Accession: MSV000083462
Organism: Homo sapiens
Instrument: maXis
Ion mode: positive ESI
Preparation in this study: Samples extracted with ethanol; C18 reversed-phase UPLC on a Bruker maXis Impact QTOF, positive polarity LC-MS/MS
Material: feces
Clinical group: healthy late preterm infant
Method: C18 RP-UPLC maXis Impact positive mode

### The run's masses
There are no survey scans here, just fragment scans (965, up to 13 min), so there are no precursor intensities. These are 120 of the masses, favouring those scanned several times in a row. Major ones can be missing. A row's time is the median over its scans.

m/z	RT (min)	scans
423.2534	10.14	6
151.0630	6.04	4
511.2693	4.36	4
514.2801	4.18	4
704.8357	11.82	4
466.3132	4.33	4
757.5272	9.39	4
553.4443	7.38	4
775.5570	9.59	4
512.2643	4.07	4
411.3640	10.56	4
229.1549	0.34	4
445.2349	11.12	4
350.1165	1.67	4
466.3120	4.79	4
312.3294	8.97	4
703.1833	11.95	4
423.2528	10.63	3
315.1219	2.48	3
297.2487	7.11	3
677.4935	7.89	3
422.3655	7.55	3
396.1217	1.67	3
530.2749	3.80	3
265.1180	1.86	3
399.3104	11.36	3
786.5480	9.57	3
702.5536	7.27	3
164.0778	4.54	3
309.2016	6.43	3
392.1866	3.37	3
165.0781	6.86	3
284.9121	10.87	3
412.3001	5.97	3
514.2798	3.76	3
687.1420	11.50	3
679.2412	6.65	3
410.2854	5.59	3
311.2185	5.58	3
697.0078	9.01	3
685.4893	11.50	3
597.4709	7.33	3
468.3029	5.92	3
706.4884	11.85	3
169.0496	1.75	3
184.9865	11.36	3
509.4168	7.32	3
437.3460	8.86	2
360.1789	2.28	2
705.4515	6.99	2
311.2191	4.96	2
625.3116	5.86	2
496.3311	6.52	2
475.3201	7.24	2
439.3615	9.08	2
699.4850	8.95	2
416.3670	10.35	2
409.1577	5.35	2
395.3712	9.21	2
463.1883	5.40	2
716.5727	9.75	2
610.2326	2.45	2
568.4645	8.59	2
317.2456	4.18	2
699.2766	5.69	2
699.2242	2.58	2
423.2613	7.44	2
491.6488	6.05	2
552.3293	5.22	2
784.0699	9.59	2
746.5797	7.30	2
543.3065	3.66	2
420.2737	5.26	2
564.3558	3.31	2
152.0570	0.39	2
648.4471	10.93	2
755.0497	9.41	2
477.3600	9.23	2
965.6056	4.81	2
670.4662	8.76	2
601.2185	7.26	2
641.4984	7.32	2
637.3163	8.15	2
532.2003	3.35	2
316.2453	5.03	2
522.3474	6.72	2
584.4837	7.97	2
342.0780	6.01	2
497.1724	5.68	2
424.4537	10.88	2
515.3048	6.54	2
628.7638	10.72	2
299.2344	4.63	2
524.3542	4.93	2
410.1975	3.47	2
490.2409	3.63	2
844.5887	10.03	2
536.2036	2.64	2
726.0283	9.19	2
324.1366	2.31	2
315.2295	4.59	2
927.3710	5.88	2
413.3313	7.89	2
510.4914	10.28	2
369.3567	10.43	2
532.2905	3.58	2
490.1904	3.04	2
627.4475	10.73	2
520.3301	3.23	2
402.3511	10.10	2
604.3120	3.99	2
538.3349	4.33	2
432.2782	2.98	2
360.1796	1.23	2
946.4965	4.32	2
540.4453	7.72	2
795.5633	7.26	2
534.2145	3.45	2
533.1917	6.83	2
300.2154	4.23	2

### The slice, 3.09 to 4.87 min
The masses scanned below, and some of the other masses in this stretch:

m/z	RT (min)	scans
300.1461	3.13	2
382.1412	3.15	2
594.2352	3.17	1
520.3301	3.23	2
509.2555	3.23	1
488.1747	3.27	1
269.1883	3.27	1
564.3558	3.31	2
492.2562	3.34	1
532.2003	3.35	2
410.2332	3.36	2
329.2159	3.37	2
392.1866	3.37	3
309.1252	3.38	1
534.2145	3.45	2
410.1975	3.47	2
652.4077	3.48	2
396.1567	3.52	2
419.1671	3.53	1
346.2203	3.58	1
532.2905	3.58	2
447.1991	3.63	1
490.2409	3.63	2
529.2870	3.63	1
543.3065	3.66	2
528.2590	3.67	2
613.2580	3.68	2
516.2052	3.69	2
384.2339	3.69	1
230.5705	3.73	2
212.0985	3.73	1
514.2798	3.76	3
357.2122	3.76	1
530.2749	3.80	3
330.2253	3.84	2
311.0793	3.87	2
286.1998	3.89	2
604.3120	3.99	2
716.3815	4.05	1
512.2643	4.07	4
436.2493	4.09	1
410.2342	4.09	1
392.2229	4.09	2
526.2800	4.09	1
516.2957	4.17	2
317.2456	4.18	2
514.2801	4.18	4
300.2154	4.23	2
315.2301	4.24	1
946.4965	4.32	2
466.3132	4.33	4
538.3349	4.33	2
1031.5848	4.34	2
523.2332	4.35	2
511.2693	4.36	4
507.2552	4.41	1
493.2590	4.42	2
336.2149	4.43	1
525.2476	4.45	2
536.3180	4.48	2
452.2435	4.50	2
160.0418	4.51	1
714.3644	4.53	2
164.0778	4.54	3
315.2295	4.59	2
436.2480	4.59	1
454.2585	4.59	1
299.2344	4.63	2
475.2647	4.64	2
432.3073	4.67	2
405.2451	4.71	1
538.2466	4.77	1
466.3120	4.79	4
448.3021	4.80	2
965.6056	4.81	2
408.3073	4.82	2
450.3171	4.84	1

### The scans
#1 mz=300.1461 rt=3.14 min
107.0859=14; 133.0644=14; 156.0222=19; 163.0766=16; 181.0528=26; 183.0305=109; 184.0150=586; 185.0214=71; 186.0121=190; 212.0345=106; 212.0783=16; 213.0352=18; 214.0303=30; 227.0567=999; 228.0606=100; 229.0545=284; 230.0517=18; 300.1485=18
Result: [M+H]+, C14H22ClN3O2, CCN(CC)CCNC(=O)c1cc(Cl)c(N)cc1OC, Metoclopramide [level 2].
Annotated peaks:
- m/z 156.0222 C7H7ClNO+
- m/z 183.0305 C8H8ClN2O+
- m/z 184.0150 C8H7ClNO2+
- m/z 227.0567 C10H12ClN2O2+ (loss of C4H11N)
- m/z 300.1485 C14H23ClN3O2+ (precursor)

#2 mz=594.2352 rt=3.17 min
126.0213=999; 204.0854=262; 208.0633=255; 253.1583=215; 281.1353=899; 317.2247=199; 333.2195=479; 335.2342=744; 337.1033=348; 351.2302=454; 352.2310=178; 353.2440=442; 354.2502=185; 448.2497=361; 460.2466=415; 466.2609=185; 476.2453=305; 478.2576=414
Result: Composition C26H44NO10S2+; not identified further.
Annotated peaks:
- m/z 126.0213 C2H8NO3S+
- m/z 208.0633 C7H14NO4S+
- m/z 253.1583 C18H21O+
- m/z 317.2247 C24H29+
- m/z 333.2195 C24H29O+
- m/z 335.2342 C24H31O+
- m/z 351.2302 C24H31O2+
- m/z 353.2440 C24H33O2+

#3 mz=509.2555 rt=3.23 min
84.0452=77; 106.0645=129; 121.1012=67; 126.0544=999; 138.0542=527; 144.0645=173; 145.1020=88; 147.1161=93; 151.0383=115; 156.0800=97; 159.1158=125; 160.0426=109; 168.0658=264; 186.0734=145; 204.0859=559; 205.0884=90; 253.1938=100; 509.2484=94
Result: By mass alone: 84.0452 C4H6NO+. No formula scored well. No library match.

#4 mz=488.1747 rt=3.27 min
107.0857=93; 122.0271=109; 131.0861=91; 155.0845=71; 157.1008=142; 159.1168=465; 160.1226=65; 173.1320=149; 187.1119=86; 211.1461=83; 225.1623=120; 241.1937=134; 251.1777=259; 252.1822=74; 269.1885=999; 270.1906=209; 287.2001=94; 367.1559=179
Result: Candidate ion formulas, none certain: C22H34NO7S2+, score 0.17; C25H30NO7S+, score 0.10. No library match.

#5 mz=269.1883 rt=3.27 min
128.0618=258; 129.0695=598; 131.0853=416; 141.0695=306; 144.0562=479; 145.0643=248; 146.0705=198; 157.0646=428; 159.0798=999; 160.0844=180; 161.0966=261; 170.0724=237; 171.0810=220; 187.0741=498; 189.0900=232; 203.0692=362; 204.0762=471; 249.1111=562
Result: Best ion formula, uncertain: C19H25O+.
Ranked candidates for C19H24O [M+H]+:
- COc1ccc2c(c1)CCC1C2CCC2(C)C=CCC12 0.11
- none of these 0.89
Annotated peaks:
- m/z 129.0695 C10H9+
- m/z 131.0853 C10H11+
- m/z 141.0695 C11H9+
- m/z 145.0643 C10H9O+
- m/z 157.0646 C11H9O+
- m/z 159.0798 C11H11O+
- m/z 161.0966 C11H13O+
- m/z 171.0810 C12H11O+ (loss of C7H14)

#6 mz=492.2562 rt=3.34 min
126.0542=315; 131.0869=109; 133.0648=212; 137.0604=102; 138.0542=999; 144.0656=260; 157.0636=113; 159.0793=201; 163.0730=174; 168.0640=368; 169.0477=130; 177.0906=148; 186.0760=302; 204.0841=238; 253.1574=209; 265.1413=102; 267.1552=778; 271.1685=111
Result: Best ion formula, uncertain: C26H38NO8+.
Annotated peaks:
- m/z 126.0542 C6H8NO2+
- m/z 131.0869 C10H11+
- m/z 133.0648 C9H9O+
- m/z 137.0604 C8H9O2+
- m/z 138.0542 C7H8NO2+
- m/z 144.0656 C6H10NO3+
- m/z 157.0636 C11H9O+
- m/z 159.0793 C11H11O+
- m/z 168.0640 C8H10NO3+
- m/z 169.0477 C8H9O4+
- m/z 177.0906 C11H13O2+
- m/z 186.0760 C8H12NO4+
- m/z 204.0841 C8H14NO5+
- m/z 253.1574 C18H21O+
- m/z 265.1413 C15H21O4+
- m/z 271.1685 C18H23O2+

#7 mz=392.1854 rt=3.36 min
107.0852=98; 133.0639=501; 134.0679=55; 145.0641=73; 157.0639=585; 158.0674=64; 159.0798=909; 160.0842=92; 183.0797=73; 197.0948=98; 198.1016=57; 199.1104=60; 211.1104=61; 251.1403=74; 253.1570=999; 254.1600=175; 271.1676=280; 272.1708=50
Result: Composition C21H30NO4S+; not identified further. Likely class: Steroids and steroid derivatives.
Annotated peaks:
- m/z 107.0852 C8H11+
- m/z 133.0639 C9H9O+
- m/z 145.0641 C10H9O+
- m/z 157.0639 C11H9O+
- m/z 159.0798 C11H11O+
- m/z 183.0797 C13H11O+
- m/z 197.0948 C14H13O+
- m/z 199.1104 C14H15O+
- m/z 211.1104 C15H15O+
- m/z 251.1403 C18H19O+
- m/z 253.1570 C18H21O+
- m/z 271.1676 C18H23O2+

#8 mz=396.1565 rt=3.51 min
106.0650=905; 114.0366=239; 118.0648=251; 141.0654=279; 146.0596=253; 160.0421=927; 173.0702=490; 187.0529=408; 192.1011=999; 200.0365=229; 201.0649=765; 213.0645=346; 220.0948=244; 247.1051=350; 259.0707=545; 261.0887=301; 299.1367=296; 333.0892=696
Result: Likely formula C18H25N3O5S ([M+H]+, ion C18H26N3O5S+).
Ranked candidates for C18H25N3O5S [M+H]+:
- CCOC(=O)C(NC(=O)C(N)c1ccccc1)C1NC(C(=O)O)C(C)(C)S1 (in silico) 0.21
- none of these 0.79
Annotated peaks:
- m/z 106.0650 C7H8N+
- m/z 114.0366 C5H8NS+
- m/z 118.0648 C8H8N+
- m/z 141.0654 C6H9N2O2+
- m/z 146.0596 C9H8NO+
- m/z 160.0421 C6H10NO2S+
- m/z 173.0702 C10H9N2O+
- m/z 192.1011 C11H14NO2+
- m/z 200.0365 C8H10NO3S+
- m/z 201.0649 C11H9N2O2+
- m/z 213.0645 C12H9N2O2+
- m/z 247.1051 C13H15N2O3+
- m/z 259.0707 C13H11N2O4+
- m/z 299.1367 C17H19N2O3+
- m/z 333.0892 C16H17N2O4S+

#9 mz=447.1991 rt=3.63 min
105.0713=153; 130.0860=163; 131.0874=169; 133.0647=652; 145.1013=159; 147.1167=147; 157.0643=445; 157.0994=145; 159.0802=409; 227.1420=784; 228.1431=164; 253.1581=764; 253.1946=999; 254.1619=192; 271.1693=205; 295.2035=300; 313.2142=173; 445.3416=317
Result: Likely formula C24H30O8 ([M+H]+, ion C24H31O8+).
Annotated peaks:
- m/z 105.0713 C8H9+
- m/z 133.0647 C9H9O+
- m/z 145.1013 C11H13+
- m/z 147.1167 C11H15+
- m/z 157.0643 C11H9O+
- m/z 157.0994 C12H13+
- m/z 159.0802 C11H11O+
- m/z 227.1420 C16H19O+
- m/z 253.1581 C18H21O+
- m/z 253.1946 C19H25+
- m/z 271.1693 C18H23O2+
- m/z 295.2035 C21H27O+
- m/z 313.2142 C21H29O2+

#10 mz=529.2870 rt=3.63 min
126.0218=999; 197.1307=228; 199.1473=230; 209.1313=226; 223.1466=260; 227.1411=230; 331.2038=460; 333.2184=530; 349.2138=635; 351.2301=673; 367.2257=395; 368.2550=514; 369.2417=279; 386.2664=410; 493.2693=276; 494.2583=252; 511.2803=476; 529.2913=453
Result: Losses from the precursor: H2O to 511.2803, 2 H2O to 493.2693. Candidate ion formulas, none certain: C29H41N2O7+, score 0.30. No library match.

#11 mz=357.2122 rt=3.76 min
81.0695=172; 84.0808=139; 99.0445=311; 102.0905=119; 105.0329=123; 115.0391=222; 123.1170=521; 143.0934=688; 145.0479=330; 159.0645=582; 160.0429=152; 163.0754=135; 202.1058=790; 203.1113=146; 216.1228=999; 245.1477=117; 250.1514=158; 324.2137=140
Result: Reads as magnesium adduct ion (MgC17H34N2O2Cl+).

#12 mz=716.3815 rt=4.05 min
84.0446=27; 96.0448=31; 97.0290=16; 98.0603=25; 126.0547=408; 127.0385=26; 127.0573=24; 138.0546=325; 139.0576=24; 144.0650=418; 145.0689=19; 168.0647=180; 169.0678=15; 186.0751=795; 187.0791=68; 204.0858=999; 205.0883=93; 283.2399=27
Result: Best ion formula, uncertain: C35H58NO14+.
Annotated peaks:
- m/z 126.0547 C6H8NO2+
- m/z 138.0546 C7H8NO2+
- m/z 144.0650 C6H10NO3+
- m/z 168.0647 C8H10NO3+
- m/z 186.0751 C8H12NO4+
- m/z 204.0858 C8H14NO5+

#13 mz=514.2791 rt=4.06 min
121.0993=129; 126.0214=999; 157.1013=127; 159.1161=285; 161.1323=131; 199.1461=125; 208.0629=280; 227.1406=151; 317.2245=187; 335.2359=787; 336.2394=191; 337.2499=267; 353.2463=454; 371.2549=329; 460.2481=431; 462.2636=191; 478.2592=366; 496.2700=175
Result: [M+H]+ of C26H43NO7S; best candidate, uncertain: 7-oxo-taurodeoxycholate, CC(CCC(=O)NCCS(=O)(=O)O)C1CCC2C3C(=O)CC4CC(O)CCC4(C)C3CC(O)C12C.
Ranked candidates for C26H43NO7S [M+H]+:
- 7-oxo-taurodeoxycholate, CC(CCC(=O)NCCS(=O)(=O)O)C1CCC2C3C(=O)CC4CC(O)CCC4(C)C3CC(O)C12C 0.67
- none of these 0.33
Annotated peaks:
- m/z 121.0993 C9H13+
- m/z 126.0214 C2H8NO3S+
- m/z 157.1013 C12H13+
- m/z 159.1161 C12H15+
- m/z 161.1323 C12H17+
- m/z 199.1461 C15H19+
- m/z 208.0629 C7H14NO4S+
- m/z 227.1406 C16H19O+
- m/z 317.2245 C24H29+
- m/z 337.2499 C24H33O+
- m/z 371.2549 C24H35O3+
- m/z 460.2481 C26H38NO4S+ (loss of 3 H2O)
- m/z 478.2592 C26H40NO5S+ (loss of 2 H2O)
- m/z 496.2700 C26H42NO6S+ (loss of H2O)

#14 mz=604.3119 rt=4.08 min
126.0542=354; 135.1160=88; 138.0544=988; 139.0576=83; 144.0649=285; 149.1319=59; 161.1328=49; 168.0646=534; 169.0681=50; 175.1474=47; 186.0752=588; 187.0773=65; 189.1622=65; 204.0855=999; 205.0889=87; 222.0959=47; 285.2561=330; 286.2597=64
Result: Best ion formula, uncertain: C33H42N5O6+. This ion alone may not settle the call.
Annotated peaks:
- m/z 126.0542 C6H8NO2+
- m/z 135.1160 C10H15+
- m/z 138.0544 C7H8NO2+
- m/z 144.0649 C6H10NO3+
- m/z 149.1319 C11H17+
- m/z 161.1328 C12H17+
- m/z 168.0646 C8H10NO3+
- m/z 175.1474 C13H19+
- m/z 189.1622 C14H21+

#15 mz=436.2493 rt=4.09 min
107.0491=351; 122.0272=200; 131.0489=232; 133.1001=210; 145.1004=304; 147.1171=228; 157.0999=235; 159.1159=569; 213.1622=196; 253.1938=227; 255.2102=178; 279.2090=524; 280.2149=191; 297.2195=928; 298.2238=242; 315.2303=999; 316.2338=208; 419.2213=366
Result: [M+H]+ of C24H37NO4S; a weak lead is CC(=O)C1C(SCC(N)C(=O)O)CC2C3CC=C4CC(O)CCC4(C)C3CCC21C or something close to it.
Ranked candidates for C24H37NO4S [M+H]+:
- CC(=O)C1C(SCC(N)C(=O)O)CC2C3CC=C4CC(O)CCC4(C)C3CCC21C 0.33
- none of these 0.67
Annotated peaks:
- m/z 107.0491 C7H7O+
- m/z 122.0272 C3H8NO2S+
- m/z 131.0489 C9H7O+
- m/z 133.1001 C10H13+
- m/z 145.1004 C11H13+
- m/z 147.1171 C11H15+
- m/z 157.0999 C12H13+
- m/z 159.1159 C12H15+
- m/z 213.1622 C16H21+
- m/z 253.1938 C19H25+
- m/z 255.2102 C19H27+
- m/z 279.2090 C21H27+
- m/z 297.2195 C21H29O+
- m/z 315.2303 C21H31O2+
- m/z 419.2213 C24H35O4S+ (loss of NH3)

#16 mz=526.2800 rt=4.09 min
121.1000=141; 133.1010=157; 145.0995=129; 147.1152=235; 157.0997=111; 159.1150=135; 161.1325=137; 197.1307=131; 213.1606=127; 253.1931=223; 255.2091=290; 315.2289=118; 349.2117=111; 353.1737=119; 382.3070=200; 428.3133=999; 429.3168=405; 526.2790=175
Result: Candidate ion formulas, none certain: C31H41KN3O2+, score 0.60; C25H45NNaO7S+, score 0.11. The first would be C31H41N3O2 as [M+K]+. Assuming C31H41KN3O2+: assigned product ions: 315.2289 C21H31O2+, 213.1606 C11H21N2O2+, 161.1325 C12H17+, 159.1150 C12H15+, 157.0997 C12H13+, 147.1152 C11H15+, 145.0995 C11H13+, 133.1010 C10H13+, 121.1000 C9H13+. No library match.

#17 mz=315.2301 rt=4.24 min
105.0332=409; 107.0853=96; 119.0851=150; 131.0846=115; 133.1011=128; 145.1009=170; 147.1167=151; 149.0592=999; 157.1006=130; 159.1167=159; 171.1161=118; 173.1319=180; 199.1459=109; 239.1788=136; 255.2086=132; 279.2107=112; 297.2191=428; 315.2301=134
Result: Best ion formula, uncertain: C21H31O2+.
Annotated peaks:
- m/z 105.0332 C7H5O+
- m/z 107.0853 C8H11+
- m/z 119.0851 C9H11+
- m/z 131.0846 C10H11+
- m/z 133.1011 C10H13+
- m/z 145.1009 C11H13+
- m/z 147.1167 C11H15+
- m/z 149.0592 C9H9O2+
- m/z 157.1006 C12H13+
- m/z 159.1167 C12H15+
- m/z 171.1161 C13H15+
- m/z 173.1319 C13H17+
- m/z 199.1459 C15H19+
- m/z 239.1788 C18H23+ (loss of C3H8O2)
- m/z 255.2086 C19H27+ (loss of C2H4O2)
- m/z 279.2107 C21H27+ (loss of 2 H2O)
- m/z 297.2191 C21H29O+ (loss of H2O)
- m/z 315.2301 C21H31O2+ (precursor)

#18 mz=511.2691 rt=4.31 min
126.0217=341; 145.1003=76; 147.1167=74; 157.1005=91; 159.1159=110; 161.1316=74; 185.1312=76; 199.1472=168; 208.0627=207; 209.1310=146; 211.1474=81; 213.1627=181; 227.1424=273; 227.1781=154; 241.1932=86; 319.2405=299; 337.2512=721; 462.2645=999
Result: Best ion formula, uncertain: C27H43O7S+. A better scan would help confirm this.
Annotated peaks:
- m/z 145.1003 C11H13+
- m/z 147.1167 C11H15+
- m/z 157.1005 C12H13+
- m/z 159.1159 C12H15+
- m/z 161.1316 C12H17+
- m/z 185.1312 C14H17+
- m/z 199.1472 C15H19+
- m/z 209.1310 C16H17+
- m/z 211.1474 C16H19+
- m/z 213.1627 C16H21+
- m/z 227.1424 C16H19O+
- m/z 227.1781 C17H23+
- m/z 241.1932 C18H25+
- m/z 319.2405 C24H31+
- m/z 337.2512 C24H33O+

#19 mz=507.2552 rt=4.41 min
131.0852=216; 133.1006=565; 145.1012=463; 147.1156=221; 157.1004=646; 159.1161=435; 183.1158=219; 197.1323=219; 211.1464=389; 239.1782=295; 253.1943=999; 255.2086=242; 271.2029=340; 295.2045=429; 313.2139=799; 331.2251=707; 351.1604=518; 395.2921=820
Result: Best ion formula, uncertain: C27H39O9+.
Ranked candidates:
- 11-Hydroxyprogesterone 11-glucuronide, CC(=O)C1CCC2C3CCC4=CC(=O)CCC4(C)C3C(OC3OC(C(=O)O)C(O)C(O)C3O)CC12C as [M+H]+ 0.11
- CC12CCC(OC3OC(C(=O)O)C(O)C(O)C3O)CC1CCC1C2C(O)CC2(C)C1CCC2(O)C(=O)CO as [M+H-2H2O]+ 0.03
- none of these 0.86
Annotated peaks:
- m/z 131.0852 C10H11+
- m/z 133.1006 C10H13+
- m/z 145.1012 C11H13+
- m/z 147.1156 C11H15+
- m/z 157.1004 C12H13+
- m/z 159.1161 C12H15+
- m/z 183.1158 C14H15+
- m/z 197.1323 C15H17+
- m/z 211.1464 C16H19+
- m/z 239.1782 C18H23+
- m/z 253.1943 C19H25+
- m/z 255.2086 C19H27+
- m/z 271.2029 C19H27O+
- m/z 295.2045 C21H27O+
- m/z 313.2139 C21H29O2+
- m/z 331.2251 C21H31O3+
- m/z 351.1604 C15H27O9+

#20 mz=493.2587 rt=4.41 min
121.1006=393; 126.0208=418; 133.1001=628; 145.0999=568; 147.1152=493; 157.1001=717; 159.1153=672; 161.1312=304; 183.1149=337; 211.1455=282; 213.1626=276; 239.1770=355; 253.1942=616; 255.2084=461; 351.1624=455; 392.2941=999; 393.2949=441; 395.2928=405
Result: Candidate ion formulas, none certain: C27H41O6S+, score 0.51. Assuming C27H41O6S+: assigned product ions: 395.2928 C27H39O2+, 351.1624 C19H27O4S+, 255.2084 C19H27+, 253.1942 C19H25+, 239.1770 C18H23+, 213.1626 C16H21+, 211.1455 C16H19+, 183.1149 C14H15+, 161.1312 C12H17+, 159.1153 C12H15+, 157.1001 C12H13+, 147.1152 C11H15+, 145.0999 C11H13+, 133.1001 C10H13+, 121.1006 C9H13+. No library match.

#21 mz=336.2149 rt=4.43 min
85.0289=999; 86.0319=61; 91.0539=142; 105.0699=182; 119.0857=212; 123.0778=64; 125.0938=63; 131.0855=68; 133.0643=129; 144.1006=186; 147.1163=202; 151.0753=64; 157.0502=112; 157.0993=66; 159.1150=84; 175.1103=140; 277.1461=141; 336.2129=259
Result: Likely formula C19H29NO4 ([M+H]+, ion C19H30NO4+).
Annotated peaks:
- m/z 85.0289 C4H5O2+
- m/z 91.0539 C7H7+
- m/z 105.0699 C8H9+
- m/z 119.0857 C9H11+
- m/z 131.0855 C10H11+
- m/z 133.0643 C9H9O+
- m/z 144.1006 C7H14NO2+
- m/z 147.1163 C11H15+
- m/z 151.0753 C9H11O2+
- m/z 157.0502 C7H9O4+
- m/z 157.0993 C12H13+
- m/z 159.1150 C12H15+
- m/z 175.1103 C12H15O+
- m/z 277.1461 C16H21O4+ (loss of C3H9N)
- m/z 336.2129 C19H30NO4+ (precursor)

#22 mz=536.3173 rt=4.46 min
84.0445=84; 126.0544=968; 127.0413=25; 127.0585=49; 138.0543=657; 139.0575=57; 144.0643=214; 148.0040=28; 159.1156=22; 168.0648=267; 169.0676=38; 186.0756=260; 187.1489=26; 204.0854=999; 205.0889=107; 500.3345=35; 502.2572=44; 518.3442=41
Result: Best ion formula, uncertain: C29H46NO8+.
Annotated peaks:
- m/z 84.0445 C4H6NO+
- m/z 126.0544 C6H8NO2+
- m/z 138.0543 C7H8NO2+
- m/z 144.0643 C6H10NO3+
- m/z 168.0648 C8H10NO3+
- m/z 186.0756 C8H12NO4+
- m/z 204.0854 C8H14NO5+

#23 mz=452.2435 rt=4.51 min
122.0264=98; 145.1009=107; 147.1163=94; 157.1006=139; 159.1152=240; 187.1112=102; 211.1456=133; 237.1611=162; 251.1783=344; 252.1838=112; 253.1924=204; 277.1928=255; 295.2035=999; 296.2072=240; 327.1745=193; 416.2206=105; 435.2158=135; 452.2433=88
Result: Likely formula C24H37NO5S ([M+H]+, ion C24H38NO5S+).
Annotated peaks:
- m/z 122.0264 C3H8NO2S+
- m/z 145.1009 C11H13+
- m/z 147.1163 C11H15+
- m/z 157.1006 C12H13+
- m/z 159.1152 C12H15+
- m/z 187.1112 C13H15O+
- m/z 211.1456 C16H19+
- m/z 237.1611 C18H21+
- m/z 251.1783 C19H23+
- m/z 253.1924 C19H25+
- m/z 277.1928 C21H25+
- m/z 295.2035 C21H27O+
- m/z 327.1745 C21H27OS+
- m/z 416.2206 C24H34NO3S+ (loss of 2 H2O)
- m/z 435.2158 C24H35O5S+ (loss of NH3)
- m/z 452.2433 C24H38NO5S+ (precursor)

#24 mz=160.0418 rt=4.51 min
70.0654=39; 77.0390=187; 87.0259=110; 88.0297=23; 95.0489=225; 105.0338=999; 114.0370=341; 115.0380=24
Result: Best ion formula, uncertain: C6H10NO2S+. Much of the strong signal is not assigned to this ion.

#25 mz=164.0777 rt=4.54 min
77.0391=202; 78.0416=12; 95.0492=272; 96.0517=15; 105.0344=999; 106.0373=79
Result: Composition C10H11O2+; not identified further. What was isolated is the M+1 isotope of that ion.

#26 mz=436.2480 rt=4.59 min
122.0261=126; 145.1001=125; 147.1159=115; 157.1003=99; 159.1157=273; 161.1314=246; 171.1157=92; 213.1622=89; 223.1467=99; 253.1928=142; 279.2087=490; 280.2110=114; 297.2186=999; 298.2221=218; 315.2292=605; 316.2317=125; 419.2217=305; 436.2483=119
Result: Likely formula C24H37NO4S ([M+H]+, ion C24H38NO4S+).
Ranked candidates for C24H37NO4S [M+H]+:
- CC(=O)C1C(SCC(N)C(=O)O)CC2C3CC=C4CC(O)CCC4(C)C3CCC21C 0.54
- none of these 0.46
Annotated peaks:
- m/z 122.0261 C3H8NO2S+
- m/z 145.1001 C11H13+
- m/z 147.1159 C11H15+
- m/z 157.1003 C12H13+
- m/z 159.1157 C12H15+
- m/z 161.1314 C12H17+
- m/z 171.1157 C13H15+
- m/z 213.1622 C16H21+
- m/z 223.1467 C17H19+
- m/z 253.1928 C19H25+
- m/z 279.2087 C21H27+
- m/z 297.2186 C21H29O+
- m/z 315.2292 C21H31O2+
- m/z 419.2217 C24H35O4S+ (loss of NH3)
- m/z 436.2483 C24H38NO4S+ (precursor)

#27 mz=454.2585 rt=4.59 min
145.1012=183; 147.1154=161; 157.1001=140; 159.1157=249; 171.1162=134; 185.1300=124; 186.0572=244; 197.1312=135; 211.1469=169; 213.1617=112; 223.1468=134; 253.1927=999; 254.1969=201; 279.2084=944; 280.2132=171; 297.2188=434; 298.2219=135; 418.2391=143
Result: Likely formula C24H39NO5S ([M+H]+, ion C24H40NO5S+). Likely class: Steroids and steroid derivatives.
Annotated peaks:
- m/z 145.1012 C11H13+
- m/z 147.1154 C11H15+
- m/z 157.1001 C12H13+
- m/z 159.1157 C12H15+
- m/z 171.1162 C13H15+
- m/z 185.1300 C14H17+
- m/z 186.0572 C8H12NO2S+
- m/z 197.1312 C15H17+
- m/z 211.1469 C16H19+
- m/z 213.1617 C16H21+
- m/z 223.1468 C17H19+
- m/z 253.1927 C19H25+
- m/z 279.2084 C21H27+
- m/z 297.2188 C21H29O+
- m/z 418.2391 C24H36NO3S+ (loss of 2 H2O)

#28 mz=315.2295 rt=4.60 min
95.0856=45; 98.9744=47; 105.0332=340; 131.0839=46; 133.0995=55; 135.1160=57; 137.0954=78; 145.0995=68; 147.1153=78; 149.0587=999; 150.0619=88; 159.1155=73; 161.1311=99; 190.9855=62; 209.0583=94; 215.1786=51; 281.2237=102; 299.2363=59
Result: Best ion formula, uncertain: C21H31O2+.
Annotated peaks:
- m/z 95.0856 C7H11+
- m/z 105.0332 C7H5O+
- m/z 131.0839 C10H11+
- m/z 133.0995 C10H13+
- m/z 135.1160 C10H15+
- m/z 137.0954 C9H13O+
- m/z 145.0995 C11H13+
- m/z 147.1153 C11H15+
- m/z 149.0587 C9H9O2+
- m/z 159.1155 C12H15+
- m/z 161.1311 C12H17+
- m/z 215.1786 C16H23+

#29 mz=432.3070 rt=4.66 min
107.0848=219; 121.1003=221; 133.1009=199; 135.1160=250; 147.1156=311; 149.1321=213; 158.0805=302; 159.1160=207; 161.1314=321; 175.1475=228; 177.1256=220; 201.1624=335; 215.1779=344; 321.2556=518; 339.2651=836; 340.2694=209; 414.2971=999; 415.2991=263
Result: Composition C26H42NO4+; not identified further.
Ranked candidates:
- CC(CCC(=O)NCC(=O)O)C1CCC2C3CC=C4CC(O)CCC4(C)C3CCC12C as [M+H]+ 0.15
- Glycohyodeoxycholic acid, CC(CCC(=O)NCC(=O)O)C1CCC2C3CC(O)C4CC(O)CCC4(C)C3CCC12C as [M+H-H2O]+ 0.05
- none of these 0.80
Annotated peaks:
- m/z 107.0848 C8H11+
- m/z 121.1003 C9H13+
- m/z 133.1009 C10H13+
- m/z 135.1160 C10H15+
- m/z 147.1156 C11H15+
- m/z 149.1321 C11H17+
- m/z 158.0805 C7H12NO3+
- m/z 159.1160 C12H15+
- m/z 161.1314 C12H17+
- m/z 175.1475 C13H19+
- m/z 177.1256 C12H17O+
- m/z 201.1624 C15H21+
- m/z 215.1779 C16H23+
- m/z 321.2556 C24H33+
- m/z 339.2651 C24H35O+ (loss of C2H7NO3)
- m/z 414.2971 C26H40NO3+ (loss of H2O)

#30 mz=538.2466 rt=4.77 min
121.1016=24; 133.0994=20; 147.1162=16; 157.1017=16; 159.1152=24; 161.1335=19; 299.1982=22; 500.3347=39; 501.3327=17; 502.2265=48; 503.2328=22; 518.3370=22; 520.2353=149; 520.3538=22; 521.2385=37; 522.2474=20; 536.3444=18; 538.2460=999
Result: Losses from the precursor: H2O to 520.2353, 2 H2O to 502.2265. Candidate ion formulas, none certain: C23H40NO13+, score 0.76; C30H36NO8+, score 0.14. The first would be C23H39NO13 as [M+H]+. Assuming C23H40NO13+: assigned ions: 520.2353 C23H38NO12+, 502.2265 C23H36NO11+, 299.1982 C20H27O2+, 161.1335 C12H17+, 159.1152 C12H15+, 157.1017 C12H13+, 147.1162 C11H15+, 133.0994 C10H13+, 121.1016 C9H13+. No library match.

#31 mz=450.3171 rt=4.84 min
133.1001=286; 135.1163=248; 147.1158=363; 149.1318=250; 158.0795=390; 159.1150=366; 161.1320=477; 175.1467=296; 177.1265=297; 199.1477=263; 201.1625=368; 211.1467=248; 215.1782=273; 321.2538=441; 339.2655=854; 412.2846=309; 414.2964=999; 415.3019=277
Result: Likely Glycohyodeoxycholic acid, CC(CCC(=O)NCC(=O)O)C1CCC2C3CC(O)C4CC(O)CCC4(C)C3CCC12C or a close isomer (C26H43NO5, [M+H]+). Likely class: Steroids and steroid derivatives.
Annotated peaks:
- m/z 133.1001 C10H13+
- m/z 135.1163 C10H15+
- m/z 147.1158 C11H15+
- m/z 149.1318 C11H17+
- m/z 158.0795 C7H12NO3+
- m/z 159.1150 C12H15+
- m/z 161.1320 C12H17+
- m/z 175.1467 C13H19+
- m/z 177.1265 C12H17O+
- m/z 199.1477 C15H19+
- m/z 201.1625 C15H21+
- m/z 211.1467 C16H19+
- m/z 215.1782 C16H23+
- m/z 321.2538 C24H33+
- m/z 339.2655 C24H35O+
- m/z 414.2964 C26H40NO3+ (loss of 2 H2O)

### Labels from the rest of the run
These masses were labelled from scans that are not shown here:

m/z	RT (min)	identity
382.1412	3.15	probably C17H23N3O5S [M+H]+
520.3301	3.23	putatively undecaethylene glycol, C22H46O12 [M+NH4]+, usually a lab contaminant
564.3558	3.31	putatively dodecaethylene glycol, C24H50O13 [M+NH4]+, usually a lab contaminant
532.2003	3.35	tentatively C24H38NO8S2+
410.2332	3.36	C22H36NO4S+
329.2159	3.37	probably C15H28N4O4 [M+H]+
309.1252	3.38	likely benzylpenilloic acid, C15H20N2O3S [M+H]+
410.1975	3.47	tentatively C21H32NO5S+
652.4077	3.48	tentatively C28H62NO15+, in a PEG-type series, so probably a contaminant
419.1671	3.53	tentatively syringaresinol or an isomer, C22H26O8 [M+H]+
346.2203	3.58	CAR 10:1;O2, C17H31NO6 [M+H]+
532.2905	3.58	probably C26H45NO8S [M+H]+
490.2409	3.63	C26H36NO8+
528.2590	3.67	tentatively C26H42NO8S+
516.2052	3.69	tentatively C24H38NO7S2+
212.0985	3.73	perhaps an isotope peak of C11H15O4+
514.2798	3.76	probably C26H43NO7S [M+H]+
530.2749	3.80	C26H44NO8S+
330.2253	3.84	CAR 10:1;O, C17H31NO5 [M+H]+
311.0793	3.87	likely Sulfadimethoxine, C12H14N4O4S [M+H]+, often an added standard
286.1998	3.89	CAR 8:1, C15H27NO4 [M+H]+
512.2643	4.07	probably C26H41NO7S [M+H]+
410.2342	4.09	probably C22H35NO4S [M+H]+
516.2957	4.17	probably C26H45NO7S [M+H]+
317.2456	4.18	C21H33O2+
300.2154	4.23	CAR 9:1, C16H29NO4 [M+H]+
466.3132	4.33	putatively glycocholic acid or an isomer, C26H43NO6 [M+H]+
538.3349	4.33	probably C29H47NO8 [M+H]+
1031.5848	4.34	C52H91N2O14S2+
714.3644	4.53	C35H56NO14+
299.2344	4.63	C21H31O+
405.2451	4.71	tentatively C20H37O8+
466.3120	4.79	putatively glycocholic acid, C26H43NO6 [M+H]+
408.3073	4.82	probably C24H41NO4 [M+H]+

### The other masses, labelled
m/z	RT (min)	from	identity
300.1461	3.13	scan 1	putatively Metoclopramide, C14H22ClN3O2 [M+H]+
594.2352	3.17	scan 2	C26H44NO10S2+
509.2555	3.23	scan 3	no label
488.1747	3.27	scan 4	no label
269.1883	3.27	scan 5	tentatively C19H25O+
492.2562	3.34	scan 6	tentatively C26H38NO8+
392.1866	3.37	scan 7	C21H30NO4S+
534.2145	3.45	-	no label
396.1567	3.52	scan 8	probably C18H25N3O5S [M+H]+
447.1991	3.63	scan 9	probably C24H30O8 [M+H]+
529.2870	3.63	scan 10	no label
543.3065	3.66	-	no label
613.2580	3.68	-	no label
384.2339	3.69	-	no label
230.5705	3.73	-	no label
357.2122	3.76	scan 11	probably a magnesium adduct ion
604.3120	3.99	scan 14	tentatively C33H42N5O6+
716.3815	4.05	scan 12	tentatively C35H58NO14+
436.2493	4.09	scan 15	tentatively CC(=O)C1C(SCC(N)C(=O)O)CC2C3CC=C4CC(O)CCC4(C)C3CCC21C or an isomer, C24H37NO4S [M+H]+
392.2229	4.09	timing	probably [M+H-H2O]+ of the molecule that gives 410.2342 (C22H35NO4S)
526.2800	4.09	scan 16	no label
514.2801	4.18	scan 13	tentatively 7-oxo-taurodeoxycholate, C26H43NO7S [M+H]+
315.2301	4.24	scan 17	tentatively C21H31O2+
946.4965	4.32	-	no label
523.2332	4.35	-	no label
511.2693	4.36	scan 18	tentatively C27H43O7S+
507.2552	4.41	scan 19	tentatively C27H39O9+
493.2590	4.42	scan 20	no label
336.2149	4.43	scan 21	probably C19H29NO4 [M+H]+
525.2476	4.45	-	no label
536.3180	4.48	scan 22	tentatively C29H46NO8+
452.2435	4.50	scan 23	probably C24H37NO5S [M+H]+
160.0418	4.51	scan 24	tentatively C6H10NO2S+ (the spectrum may be mixed)
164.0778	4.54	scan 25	perhaps an isotope peak of C10H11O2+
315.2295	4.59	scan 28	tentatively C21H31O2+
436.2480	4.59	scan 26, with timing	probably [M+H-H2O]+ of the molecule that gives 454.2585 (C24H39NO5S)
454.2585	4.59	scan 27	probably C24H39NO5S [M+H]+
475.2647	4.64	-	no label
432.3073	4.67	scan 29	C26H42NO4+
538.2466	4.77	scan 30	no label
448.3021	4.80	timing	probably [M+H-H2O]+ of the molecule that gives 466.3120 (putatively glycocholic acid)
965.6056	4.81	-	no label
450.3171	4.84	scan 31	likely Glycohyodeoxycholic acid or an isomer, C26H43NO5 [M+H]+

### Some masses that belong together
- At 4.09 min, 2 masses probably come from one molecule, C22H35NO4S: 410.2342 [M+H]+ and 392.2229 [M+H-H2O]+.
- At 4.59 min, 2 masses probably come from one molecule, C24H39NO5S: 454.2585 [M+H]+ and 436.2480 [M+H-H2O]+.
- At 4.79 min, 2 masses probably come from one molecule, putatively glycocholic acid (C26H43NO6): 466.3120 [M+H]+ and 448.3021 [M+H-H2O]+.